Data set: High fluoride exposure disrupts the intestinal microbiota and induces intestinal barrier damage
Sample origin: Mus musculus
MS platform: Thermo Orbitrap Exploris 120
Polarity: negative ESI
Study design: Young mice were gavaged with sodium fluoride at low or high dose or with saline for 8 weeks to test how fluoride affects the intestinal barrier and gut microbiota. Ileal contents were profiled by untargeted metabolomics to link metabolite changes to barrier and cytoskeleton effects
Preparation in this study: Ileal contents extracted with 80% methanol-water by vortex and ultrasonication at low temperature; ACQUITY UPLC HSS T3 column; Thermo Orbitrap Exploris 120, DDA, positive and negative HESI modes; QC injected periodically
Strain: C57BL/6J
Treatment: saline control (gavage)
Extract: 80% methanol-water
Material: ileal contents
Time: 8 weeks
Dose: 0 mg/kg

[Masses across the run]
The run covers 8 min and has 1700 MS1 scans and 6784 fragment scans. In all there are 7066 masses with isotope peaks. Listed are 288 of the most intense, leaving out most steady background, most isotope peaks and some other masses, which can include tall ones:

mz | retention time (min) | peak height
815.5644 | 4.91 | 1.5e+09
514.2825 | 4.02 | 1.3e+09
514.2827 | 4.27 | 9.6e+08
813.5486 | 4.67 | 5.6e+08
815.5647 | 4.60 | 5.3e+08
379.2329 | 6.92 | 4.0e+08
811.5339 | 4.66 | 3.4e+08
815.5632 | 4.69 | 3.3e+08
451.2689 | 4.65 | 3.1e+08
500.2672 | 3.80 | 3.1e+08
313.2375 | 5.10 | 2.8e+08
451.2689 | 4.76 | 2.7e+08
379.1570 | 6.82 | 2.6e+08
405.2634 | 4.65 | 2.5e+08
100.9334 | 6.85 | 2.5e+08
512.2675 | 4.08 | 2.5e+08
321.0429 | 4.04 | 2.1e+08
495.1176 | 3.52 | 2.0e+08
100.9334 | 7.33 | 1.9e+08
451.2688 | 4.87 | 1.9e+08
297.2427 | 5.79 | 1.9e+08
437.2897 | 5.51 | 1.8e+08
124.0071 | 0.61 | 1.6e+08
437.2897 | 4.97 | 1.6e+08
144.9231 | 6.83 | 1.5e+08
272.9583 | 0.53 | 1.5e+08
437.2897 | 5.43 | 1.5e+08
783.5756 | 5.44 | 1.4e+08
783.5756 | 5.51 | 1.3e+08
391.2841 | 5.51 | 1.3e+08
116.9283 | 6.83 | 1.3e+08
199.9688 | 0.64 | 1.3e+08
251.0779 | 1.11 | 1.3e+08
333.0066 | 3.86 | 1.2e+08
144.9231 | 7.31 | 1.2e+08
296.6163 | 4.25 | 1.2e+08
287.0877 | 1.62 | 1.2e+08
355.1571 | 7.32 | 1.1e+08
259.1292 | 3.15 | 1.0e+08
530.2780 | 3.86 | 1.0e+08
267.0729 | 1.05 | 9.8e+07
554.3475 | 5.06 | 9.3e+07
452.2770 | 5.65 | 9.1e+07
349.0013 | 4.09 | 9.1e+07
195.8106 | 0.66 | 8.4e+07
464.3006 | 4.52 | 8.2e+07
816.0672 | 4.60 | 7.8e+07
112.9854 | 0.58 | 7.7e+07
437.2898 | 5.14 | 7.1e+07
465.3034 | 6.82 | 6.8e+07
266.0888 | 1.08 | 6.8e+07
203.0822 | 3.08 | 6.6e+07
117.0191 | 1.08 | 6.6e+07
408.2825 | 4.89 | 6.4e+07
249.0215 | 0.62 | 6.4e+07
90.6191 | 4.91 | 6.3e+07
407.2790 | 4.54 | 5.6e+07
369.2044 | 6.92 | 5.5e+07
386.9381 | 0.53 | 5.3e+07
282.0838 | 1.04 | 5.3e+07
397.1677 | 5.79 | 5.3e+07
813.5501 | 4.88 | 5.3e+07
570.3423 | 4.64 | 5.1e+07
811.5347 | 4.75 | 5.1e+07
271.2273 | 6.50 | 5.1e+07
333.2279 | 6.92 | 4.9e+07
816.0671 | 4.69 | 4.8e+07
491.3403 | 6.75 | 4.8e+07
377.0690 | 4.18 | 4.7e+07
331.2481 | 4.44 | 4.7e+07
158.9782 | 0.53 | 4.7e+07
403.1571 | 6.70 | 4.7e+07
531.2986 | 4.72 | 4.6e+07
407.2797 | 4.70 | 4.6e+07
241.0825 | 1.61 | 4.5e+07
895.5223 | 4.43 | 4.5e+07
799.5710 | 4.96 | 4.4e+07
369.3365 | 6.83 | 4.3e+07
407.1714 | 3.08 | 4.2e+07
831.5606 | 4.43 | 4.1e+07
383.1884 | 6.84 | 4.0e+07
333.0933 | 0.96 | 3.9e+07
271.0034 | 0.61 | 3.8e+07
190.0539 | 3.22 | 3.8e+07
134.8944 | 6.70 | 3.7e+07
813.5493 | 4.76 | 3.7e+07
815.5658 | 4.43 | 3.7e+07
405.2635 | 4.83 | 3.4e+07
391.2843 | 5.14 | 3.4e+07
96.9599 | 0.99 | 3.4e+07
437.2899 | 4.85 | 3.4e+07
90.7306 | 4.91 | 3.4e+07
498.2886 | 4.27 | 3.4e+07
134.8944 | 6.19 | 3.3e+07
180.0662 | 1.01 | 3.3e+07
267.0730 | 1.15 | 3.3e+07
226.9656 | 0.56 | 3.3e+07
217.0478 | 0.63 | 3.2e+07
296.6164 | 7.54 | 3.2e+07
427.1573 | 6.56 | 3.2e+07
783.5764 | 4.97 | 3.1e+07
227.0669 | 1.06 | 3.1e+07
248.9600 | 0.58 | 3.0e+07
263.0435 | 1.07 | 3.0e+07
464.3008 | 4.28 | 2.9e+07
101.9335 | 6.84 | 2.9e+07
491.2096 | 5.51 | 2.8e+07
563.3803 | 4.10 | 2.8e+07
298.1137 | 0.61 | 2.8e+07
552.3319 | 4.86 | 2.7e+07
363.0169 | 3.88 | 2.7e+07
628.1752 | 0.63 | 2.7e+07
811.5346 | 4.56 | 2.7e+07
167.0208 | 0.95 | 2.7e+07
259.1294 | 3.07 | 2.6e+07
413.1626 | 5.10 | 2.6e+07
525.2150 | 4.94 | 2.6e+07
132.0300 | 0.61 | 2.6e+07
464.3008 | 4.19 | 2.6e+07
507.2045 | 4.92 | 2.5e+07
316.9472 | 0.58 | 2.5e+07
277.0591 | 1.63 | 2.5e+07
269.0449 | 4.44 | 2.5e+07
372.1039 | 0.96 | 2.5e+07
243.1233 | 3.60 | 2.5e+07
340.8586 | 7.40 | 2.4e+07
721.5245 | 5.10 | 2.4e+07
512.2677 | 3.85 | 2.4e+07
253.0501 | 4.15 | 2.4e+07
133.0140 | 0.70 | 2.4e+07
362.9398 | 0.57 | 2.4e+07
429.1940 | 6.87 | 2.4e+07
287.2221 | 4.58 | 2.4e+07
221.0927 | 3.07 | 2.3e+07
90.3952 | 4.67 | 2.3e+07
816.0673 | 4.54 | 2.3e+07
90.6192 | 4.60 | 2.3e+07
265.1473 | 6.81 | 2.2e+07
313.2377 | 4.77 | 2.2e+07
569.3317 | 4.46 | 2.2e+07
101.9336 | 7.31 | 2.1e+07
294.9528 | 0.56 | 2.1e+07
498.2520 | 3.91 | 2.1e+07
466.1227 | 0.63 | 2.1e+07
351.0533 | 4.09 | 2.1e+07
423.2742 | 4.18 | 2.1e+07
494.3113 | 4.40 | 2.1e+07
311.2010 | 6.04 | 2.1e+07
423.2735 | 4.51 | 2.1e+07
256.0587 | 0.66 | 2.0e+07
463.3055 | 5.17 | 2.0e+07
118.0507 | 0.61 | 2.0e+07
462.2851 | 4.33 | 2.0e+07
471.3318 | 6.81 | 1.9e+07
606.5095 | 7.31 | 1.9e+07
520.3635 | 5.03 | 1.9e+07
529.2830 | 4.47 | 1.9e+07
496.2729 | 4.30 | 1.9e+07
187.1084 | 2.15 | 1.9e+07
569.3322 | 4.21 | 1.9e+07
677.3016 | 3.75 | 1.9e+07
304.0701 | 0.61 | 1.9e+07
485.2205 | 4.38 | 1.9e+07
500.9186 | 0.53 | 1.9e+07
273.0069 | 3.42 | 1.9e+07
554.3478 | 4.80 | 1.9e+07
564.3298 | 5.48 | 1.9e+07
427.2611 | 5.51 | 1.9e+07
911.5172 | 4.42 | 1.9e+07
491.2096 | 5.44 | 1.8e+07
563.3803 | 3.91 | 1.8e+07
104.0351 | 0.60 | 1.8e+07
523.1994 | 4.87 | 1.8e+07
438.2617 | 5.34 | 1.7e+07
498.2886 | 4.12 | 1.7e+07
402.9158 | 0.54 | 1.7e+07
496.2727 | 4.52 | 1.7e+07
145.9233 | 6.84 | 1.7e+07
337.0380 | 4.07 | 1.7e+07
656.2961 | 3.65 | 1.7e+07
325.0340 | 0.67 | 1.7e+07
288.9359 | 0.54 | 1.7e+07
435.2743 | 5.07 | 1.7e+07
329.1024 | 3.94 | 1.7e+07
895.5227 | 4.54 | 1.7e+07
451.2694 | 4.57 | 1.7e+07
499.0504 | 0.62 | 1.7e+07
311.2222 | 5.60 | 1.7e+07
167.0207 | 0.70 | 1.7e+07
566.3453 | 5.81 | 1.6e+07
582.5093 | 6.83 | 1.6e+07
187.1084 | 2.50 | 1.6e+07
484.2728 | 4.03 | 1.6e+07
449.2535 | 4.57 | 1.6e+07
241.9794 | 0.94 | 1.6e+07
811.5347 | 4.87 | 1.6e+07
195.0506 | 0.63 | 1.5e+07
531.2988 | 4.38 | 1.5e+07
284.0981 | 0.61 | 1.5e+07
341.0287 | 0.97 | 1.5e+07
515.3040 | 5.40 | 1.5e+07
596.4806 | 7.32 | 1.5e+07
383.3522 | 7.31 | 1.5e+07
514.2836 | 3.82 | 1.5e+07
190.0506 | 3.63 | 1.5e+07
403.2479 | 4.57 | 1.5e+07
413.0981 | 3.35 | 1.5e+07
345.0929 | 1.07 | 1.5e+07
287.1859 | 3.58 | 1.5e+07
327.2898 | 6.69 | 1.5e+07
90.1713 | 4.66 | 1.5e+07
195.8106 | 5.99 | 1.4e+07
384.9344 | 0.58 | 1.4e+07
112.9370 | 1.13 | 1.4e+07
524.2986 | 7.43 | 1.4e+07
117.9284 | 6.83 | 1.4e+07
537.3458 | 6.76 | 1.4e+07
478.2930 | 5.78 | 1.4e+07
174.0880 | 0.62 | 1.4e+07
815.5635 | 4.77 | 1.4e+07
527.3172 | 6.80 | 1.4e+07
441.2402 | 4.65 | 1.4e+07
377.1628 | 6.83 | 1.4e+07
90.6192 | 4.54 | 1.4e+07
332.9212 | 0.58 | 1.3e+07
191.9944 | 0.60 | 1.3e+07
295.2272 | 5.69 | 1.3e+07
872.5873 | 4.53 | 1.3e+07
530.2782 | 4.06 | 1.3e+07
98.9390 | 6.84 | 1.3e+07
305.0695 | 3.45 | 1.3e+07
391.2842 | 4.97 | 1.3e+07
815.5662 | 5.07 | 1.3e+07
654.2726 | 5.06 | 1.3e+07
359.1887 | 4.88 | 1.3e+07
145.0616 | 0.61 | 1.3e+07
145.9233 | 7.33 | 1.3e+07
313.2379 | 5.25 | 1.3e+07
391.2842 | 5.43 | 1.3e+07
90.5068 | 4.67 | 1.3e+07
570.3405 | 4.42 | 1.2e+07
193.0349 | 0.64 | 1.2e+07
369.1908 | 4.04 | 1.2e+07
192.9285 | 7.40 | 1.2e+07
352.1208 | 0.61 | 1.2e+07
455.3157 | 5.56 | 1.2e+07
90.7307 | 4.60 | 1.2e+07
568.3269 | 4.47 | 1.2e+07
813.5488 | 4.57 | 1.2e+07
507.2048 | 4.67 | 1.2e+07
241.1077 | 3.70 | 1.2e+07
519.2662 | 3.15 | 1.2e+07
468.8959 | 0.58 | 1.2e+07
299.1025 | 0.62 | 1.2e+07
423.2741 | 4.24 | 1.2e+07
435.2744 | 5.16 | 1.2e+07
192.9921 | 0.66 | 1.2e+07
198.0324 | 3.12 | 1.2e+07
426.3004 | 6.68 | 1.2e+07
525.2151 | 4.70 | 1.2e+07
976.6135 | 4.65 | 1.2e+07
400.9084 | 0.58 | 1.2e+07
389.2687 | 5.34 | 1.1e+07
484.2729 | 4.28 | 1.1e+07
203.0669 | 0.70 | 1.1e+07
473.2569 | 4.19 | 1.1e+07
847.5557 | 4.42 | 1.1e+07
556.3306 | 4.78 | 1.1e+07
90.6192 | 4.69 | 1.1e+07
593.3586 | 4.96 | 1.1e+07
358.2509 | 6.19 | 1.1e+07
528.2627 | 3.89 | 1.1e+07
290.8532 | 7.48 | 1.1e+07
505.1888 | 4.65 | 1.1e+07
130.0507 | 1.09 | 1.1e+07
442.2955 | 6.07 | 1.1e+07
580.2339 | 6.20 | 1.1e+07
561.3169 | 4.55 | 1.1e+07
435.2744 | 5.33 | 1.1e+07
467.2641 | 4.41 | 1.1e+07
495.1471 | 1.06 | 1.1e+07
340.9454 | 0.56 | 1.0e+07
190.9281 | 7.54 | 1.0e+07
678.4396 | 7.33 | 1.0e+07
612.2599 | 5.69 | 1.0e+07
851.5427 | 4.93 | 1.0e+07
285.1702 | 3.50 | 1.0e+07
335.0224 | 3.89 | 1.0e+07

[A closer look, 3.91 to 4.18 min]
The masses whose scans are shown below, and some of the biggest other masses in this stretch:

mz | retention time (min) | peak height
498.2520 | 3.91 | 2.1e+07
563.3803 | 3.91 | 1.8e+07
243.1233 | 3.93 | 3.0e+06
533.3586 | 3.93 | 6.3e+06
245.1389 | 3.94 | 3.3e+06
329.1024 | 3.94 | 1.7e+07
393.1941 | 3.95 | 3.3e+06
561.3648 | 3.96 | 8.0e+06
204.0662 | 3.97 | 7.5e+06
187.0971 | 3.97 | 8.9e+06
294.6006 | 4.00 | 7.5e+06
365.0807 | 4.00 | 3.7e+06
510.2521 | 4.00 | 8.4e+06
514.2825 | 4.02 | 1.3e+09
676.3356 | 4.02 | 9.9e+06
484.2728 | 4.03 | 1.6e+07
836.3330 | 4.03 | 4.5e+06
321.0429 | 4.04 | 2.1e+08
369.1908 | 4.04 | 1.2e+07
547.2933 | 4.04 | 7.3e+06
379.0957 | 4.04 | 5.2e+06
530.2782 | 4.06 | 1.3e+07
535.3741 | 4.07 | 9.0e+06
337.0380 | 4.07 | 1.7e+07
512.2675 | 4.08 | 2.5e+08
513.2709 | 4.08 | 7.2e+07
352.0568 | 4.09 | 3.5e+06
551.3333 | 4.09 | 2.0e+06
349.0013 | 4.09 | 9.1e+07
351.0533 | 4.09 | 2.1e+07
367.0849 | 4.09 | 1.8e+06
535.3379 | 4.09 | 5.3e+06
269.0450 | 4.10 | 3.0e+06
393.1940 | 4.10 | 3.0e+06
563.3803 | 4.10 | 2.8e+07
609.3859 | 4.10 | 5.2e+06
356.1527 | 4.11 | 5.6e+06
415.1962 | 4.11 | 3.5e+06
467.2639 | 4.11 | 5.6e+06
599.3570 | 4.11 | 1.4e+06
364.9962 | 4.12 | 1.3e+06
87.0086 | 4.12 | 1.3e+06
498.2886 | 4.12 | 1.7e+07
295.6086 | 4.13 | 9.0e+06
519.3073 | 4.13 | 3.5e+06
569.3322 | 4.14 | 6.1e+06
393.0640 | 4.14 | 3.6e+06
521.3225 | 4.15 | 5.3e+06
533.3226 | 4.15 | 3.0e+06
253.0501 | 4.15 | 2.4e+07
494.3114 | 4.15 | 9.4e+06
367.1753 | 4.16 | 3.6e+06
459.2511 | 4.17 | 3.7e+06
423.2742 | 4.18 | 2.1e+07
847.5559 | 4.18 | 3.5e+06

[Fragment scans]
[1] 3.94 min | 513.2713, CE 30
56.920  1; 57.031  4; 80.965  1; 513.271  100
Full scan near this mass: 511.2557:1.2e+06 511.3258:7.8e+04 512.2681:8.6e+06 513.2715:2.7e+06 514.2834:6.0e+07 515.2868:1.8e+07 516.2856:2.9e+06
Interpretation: Tentative composition C26H41O10-. Another ion of the same compound would help confirm this.

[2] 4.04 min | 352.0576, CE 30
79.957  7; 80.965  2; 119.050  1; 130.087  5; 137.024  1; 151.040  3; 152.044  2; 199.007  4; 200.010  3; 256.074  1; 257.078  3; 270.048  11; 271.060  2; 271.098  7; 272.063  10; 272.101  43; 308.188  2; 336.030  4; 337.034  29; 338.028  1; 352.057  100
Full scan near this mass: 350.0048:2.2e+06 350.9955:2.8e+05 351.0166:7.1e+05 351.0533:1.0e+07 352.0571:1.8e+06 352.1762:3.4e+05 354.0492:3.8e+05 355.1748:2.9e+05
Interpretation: Tentative composition C16H15O7S-. The selected precursor is its M+1 isotope peak.

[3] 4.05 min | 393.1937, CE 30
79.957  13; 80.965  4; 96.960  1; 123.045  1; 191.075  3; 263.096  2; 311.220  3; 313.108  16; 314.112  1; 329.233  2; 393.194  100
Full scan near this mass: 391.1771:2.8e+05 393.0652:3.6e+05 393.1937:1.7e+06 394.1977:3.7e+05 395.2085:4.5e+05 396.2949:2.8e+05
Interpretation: Ion C18H33O7S-, likely [M-H]- of C18H34O7S; structure open. This scan alone may not settle the call.
Fragment ions: 80.965 = HO3S- | 123.045 = C7H7O2- | 191.075 = C8H15O3S- | 263.096 = C11H19O5S- | 329.233 = C18H33O5- (O2S lost) | 393.194 = C18H33O7S- (precursor)

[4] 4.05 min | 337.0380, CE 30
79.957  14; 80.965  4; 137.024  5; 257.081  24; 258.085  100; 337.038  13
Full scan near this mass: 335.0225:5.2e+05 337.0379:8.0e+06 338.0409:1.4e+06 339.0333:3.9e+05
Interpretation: Ion C15H13O7S-, likely [M-H]- of C15H14O7S; structure open. Some main peaks are unassigned, so the spectrum may be mixed.

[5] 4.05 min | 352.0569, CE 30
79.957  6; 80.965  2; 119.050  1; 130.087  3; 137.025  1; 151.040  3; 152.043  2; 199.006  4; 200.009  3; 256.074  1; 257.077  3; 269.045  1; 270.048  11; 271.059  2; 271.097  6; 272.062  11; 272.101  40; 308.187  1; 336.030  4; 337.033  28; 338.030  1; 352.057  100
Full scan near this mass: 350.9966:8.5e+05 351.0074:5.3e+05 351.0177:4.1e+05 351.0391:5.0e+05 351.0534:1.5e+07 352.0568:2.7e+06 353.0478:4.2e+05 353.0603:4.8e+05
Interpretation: Composition C16H15O7S-; not identified further. The selected precursor is its M+1 isotope peak.

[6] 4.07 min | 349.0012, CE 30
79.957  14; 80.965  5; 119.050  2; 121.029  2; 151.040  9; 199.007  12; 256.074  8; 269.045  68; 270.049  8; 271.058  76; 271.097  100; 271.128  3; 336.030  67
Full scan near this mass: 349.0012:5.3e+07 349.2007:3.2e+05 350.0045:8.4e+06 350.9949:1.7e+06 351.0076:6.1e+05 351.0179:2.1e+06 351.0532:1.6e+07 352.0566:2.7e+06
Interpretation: Ion C15H9O8S-, likely [M-H]- of C15H10O8S; structure open. Some main peaks are unassigned, so the spectrum may be mixed.

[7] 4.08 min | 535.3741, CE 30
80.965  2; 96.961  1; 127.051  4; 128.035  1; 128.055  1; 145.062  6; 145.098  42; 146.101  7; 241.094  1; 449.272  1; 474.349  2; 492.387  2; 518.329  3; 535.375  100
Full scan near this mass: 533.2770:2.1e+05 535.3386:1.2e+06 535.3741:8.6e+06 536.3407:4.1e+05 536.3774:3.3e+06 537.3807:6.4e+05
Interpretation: [M-H]- of C30H52N2O6; probably Lys-CA, CC(CCC(=O)NC(CCCCN)C(=O)O)C1CCC2C3C(O)CC4CC(O)CCC4(C)C3CC(O)C12C or a near isomer. This scan alone may not settle the call.
Fragment ions: 127.051 = C5H7N2O2- | 145.062 = C5H9N2O3- | 145.098 = C6H13N2O2- | 535.375 = C30H51N2O6- (precursor)

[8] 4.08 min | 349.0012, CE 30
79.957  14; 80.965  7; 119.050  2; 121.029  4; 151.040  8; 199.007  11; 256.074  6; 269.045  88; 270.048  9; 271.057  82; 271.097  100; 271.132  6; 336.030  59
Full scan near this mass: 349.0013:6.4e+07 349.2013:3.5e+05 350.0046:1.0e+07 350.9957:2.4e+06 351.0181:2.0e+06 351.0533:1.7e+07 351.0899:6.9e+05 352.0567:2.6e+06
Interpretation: Ion C15H9O8S-, likely [M-H]- of C15H10O8S; structure open. Some main peaks are unassigned, so the spectrum may be mixed.

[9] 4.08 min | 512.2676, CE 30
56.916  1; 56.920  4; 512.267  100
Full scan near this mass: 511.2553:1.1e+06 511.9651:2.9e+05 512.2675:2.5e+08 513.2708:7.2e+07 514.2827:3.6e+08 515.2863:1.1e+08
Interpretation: Tentative composition C26H42NO7S-. Another ion of the same compound would help confirm this.

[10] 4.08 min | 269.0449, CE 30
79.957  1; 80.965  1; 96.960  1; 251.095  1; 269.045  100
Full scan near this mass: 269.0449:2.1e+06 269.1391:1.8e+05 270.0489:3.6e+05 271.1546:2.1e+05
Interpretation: Appears at about the same time as scan 6, which has this ion among its fragments, so it may be a piece formed before the scan. Without that clue: Composition C15H9O5-; not identified further. Possibly formed in the source.

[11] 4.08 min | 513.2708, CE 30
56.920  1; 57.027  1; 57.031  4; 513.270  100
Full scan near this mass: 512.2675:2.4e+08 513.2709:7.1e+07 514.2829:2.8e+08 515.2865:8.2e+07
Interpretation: Composition C26H41O10-; not identified further. Another ion of the same compound would help confirm this.

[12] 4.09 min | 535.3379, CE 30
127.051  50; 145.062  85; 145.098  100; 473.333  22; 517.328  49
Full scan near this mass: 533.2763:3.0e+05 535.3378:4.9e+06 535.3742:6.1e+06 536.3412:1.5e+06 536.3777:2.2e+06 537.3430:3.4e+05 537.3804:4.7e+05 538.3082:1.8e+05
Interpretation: [M-H]- of C29H48N2O7; probably Gln-CA, CC(CCC(=O)NC(CCC(N)=O)C(=O)O)C1CCC2C3C(O)CC4CC(O)CCC4(C)C3CC(O)C12C or a near isomer. Class: Steroids and steroid derivatives. The spectrum may be mixed.
Fragment ions: 127.051 = C5H7N2O2- | 145.062 = C5H9N2O3- | 145.098 = C6H13N2O2- | 517.328 = C29H45N2O6- (H2O lost)

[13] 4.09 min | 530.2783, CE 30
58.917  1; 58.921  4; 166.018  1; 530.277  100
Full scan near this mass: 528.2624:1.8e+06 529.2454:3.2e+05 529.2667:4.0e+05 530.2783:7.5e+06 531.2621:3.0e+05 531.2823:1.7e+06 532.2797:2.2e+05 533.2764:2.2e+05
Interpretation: Tentative composition C26H44NO8S-. This scan alone may not settle the call.

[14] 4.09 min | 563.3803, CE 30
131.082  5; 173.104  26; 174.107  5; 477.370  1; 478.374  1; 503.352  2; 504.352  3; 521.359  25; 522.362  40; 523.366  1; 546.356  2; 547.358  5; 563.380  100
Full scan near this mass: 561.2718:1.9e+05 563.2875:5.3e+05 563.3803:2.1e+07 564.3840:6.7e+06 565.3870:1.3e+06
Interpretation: Composition C30H51N4O6-; not identified further.
Fragment ions: 131.082 = C5H11N2O2- | 173.104 = C6H13N4O2- | 521.359 = C29H49N2O6- (CH2N2 lost) | 563.380 = C30H51N4O6- (precursor)

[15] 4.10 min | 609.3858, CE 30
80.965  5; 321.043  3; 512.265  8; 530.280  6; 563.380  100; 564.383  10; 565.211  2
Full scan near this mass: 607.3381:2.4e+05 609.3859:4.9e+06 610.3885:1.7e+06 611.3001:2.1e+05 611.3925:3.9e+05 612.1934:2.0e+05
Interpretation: Comes out with scan 14, and the two masses fit one molecule, C30H52N4O6, as [M-H]- there and [M+HCOO]- here. The ion is then C31H53N4O8-.
Fragment ions: 563.380 = C30H51N4O6- (CH2O2 lost)

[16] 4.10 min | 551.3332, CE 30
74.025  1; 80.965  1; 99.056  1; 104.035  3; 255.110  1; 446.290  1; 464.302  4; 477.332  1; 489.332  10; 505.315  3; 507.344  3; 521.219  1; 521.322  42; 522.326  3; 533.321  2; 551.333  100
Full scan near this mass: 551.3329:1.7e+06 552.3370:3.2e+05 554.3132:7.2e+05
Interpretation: Ion C29H47N2O8-, likely [M-H]- of C29H48N2O8; structure open.
Fragment ions: 104.035 = C3H6NO3- | 464.302 = C26H42NO6- (C3H5NO2 lost) | 489.332 = C28H45N2O5- (CH2O3 lost) | 507.344 = C28H47N2O6- (CO2 lost) | 521.322 = C28H45N2O7- (CH2O lost) | 533.321 = C29H45N2O7- (H2O lost) | 551.333 = C29H47N2O8- (precursor)

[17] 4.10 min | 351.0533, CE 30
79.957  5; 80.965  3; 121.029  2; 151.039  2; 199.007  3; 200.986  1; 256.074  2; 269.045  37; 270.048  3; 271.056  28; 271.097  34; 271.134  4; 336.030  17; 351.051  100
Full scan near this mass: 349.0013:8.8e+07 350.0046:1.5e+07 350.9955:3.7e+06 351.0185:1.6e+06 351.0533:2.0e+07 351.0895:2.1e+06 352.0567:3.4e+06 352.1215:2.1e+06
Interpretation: Precursor loses SO3 to 271.097. No formula scored well. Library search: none.

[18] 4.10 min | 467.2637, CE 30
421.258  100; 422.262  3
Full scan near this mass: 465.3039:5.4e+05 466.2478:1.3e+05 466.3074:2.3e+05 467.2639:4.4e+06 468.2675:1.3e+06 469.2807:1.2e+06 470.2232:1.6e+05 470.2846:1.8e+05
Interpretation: Composition C25H39O8-; not identified further.
Fragment ions: 421.258 = C24H37O6- (CH2O2 lost)

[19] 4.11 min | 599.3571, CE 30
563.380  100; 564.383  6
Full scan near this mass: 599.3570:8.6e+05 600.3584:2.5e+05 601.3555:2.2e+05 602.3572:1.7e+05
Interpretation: Elutes with scan 14, and the two masses fit one molecule, C30H52N4O6, as [M-H]- there and [M+Cl]- here. [M+Cl]- of C30H52N4O6; probably Arg-CA, CC(CCC(=O)NC(CCCNC(=N)N)C(=O)O)C1CCC2C3C(O)CC4CC(O)CCC4(C)C3CC(O)C12C or a near isomer. Another ion of the same compound would help confirm this.
Fragment ions: 563.380 = C30H51N4O6- (HCl lost)

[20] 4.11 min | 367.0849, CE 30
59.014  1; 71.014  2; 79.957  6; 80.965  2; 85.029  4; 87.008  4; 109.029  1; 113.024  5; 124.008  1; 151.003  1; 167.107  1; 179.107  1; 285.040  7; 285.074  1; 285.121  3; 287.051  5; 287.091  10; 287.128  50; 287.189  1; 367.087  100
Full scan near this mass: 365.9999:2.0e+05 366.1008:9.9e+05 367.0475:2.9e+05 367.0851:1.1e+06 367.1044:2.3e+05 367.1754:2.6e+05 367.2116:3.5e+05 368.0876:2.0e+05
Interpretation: Precursor loses SO3 to 287.128. Candidate ion formulas, none certain: C17H19O7S-, score 0.32. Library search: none. The spectrum may be mixed.

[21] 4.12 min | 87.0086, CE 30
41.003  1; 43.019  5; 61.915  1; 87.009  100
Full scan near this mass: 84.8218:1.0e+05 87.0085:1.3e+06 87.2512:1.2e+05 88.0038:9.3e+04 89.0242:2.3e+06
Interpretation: Composition C3H3O3-; not identified further.
Fragment ions: 41.003 = C2HO- (CH2O2 lost) | 43.019 = C2H3O- (CO2 lost) | 87.009 = C3H3O3- (precursor)

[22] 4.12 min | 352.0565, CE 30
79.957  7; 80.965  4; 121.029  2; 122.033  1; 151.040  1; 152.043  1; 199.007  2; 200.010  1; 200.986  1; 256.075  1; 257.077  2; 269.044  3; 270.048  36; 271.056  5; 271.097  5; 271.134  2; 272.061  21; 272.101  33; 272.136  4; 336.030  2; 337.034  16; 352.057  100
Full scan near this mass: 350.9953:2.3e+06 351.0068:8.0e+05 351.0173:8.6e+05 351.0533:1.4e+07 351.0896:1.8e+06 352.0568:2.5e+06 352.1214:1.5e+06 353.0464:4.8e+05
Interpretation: Composition C16H15O7S-; not identified further. The selected precursor is its M+1 isotope peak.

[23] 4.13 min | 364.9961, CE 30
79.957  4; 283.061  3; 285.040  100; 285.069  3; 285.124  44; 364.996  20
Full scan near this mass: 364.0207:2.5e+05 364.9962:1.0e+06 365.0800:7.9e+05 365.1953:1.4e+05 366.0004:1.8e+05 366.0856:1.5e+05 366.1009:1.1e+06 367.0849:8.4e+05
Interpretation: Ion C15H9O9S-, likely [M-H]- of C15H10O9S; structure open.
Candidates for C15H10O9S [M-H]-, with the chance of each: Luteolin 7-sulfate, O=c1cc(-c2ccc(O)c(O)c2)oc2cc(OS(=O)(=O)O)cc(O)c12, p=0.13 | none of these, p=0.87
Fragment ions: 285.040 = C15H9O6- (SO3 lost) | 364.996 = C15H9O9S- (precursor)

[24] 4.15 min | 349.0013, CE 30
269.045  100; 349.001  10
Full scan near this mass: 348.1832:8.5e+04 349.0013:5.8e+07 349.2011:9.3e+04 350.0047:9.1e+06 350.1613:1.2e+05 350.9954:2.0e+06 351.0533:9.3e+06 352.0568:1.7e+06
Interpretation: Ion C15H9O8S-, likely [M-H]- of C15H10O8S; structure open. This scan alone may not settle the call.
Fragment ions: 269.045 = C15H9O5- (SO3 lost) | 349.001 = C15H9O8S- (precursor)

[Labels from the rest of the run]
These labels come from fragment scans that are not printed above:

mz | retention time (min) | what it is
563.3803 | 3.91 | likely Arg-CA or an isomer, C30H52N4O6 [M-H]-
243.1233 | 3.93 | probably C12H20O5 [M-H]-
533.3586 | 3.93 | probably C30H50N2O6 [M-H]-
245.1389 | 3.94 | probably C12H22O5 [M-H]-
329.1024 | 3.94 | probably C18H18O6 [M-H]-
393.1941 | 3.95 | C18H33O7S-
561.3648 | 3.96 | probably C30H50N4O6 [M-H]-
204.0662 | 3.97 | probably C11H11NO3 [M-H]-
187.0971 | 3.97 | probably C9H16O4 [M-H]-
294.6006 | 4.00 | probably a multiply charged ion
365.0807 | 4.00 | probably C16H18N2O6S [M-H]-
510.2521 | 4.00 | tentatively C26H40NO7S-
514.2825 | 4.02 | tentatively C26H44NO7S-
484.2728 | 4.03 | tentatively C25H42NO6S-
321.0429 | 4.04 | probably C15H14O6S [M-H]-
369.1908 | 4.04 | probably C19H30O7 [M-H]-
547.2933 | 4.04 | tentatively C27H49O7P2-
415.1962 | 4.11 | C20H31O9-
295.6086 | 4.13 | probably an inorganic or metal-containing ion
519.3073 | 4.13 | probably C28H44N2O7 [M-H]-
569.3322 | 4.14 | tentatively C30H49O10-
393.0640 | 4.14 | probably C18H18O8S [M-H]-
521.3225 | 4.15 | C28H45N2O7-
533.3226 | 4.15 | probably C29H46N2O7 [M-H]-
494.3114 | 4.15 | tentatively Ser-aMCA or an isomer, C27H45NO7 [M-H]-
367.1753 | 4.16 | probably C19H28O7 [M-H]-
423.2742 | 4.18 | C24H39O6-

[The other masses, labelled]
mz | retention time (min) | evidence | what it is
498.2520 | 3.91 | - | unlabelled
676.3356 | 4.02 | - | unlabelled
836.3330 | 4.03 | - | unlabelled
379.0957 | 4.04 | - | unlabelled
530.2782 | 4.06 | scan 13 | tentatively C26H44NO8S-
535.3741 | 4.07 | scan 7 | likely Lys-CA or an isomer, C30H52N2O6 [M-H]-
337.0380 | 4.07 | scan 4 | probably C15H14O7S [M-H]- (the spectrum may be mixed)
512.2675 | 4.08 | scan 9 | tentatively C26H42NO7S-
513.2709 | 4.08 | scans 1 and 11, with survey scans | probably an isotope peak of 512.2675, and not the ion that its scan alone suggests
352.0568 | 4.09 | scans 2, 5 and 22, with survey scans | probably an isotope peak of 351.0533
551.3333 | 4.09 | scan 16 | probably C29H48N2O8 [M-H]-
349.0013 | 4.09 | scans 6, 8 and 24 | probably C15H10O8S [M-H]- (the spectrum may be mixed)
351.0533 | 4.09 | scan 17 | unlabelled
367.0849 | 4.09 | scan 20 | unlabelled
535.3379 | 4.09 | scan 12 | likely Gln-CA or an isomer, C29H48N2O7 [M-H]- (the spectrum may be mixed)
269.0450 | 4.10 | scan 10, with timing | C15H9O5-, probably an in-source fragment of the molecule that gives 349.0013 (C15H10O8S)
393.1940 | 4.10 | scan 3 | probably C18H34O7S [M-H]-
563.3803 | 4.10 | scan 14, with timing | probably [M-H]- of the molecule that gives 599.3570 (likely Arg-CA or an isomer)
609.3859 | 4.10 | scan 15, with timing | probably [M+HCOO]- of the molecule that gives 599.3570 (likely Arg-CA or an isomer)
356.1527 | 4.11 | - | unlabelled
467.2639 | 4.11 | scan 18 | C25H39O8-
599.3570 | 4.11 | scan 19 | likely Arg-CA or an isomer, C30H52N4O6 [M+Cl]-
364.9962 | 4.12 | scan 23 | probably C15H10O9S [M-H]-
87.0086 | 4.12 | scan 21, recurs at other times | C3H3O3- (perhaps background, or a peak's tail)
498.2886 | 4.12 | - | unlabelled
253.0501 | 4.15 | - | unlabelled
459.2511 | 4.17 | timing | probably [M+Cl]- of the molecule that gives 423.2742 (C24H40O6)
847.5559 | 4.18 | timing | probably [2M-H]- of the molecule that gives 423.2742 (C24H40O6)

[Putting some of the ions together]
- At 4.09 min, 2 masses probably come from one molecule, C15H10O8S: 349.0013 [M-H]- and 269.0450 fragment.
- At 4.11 min, 3 masses probably come from one molecule, likely Arg-CA or an isomer (C30H52N4O6): 599.3570 [M+Cl]-, 563.3803 [M-H]- and 609.3859 [M+HCOO]-.
- At 4.18 min, 3 masses probably come from one molecule, C24H40O6: 423.2742 [M-H]-, 459.2511 [M+Cl]- and 847.5559 [2M-H]-.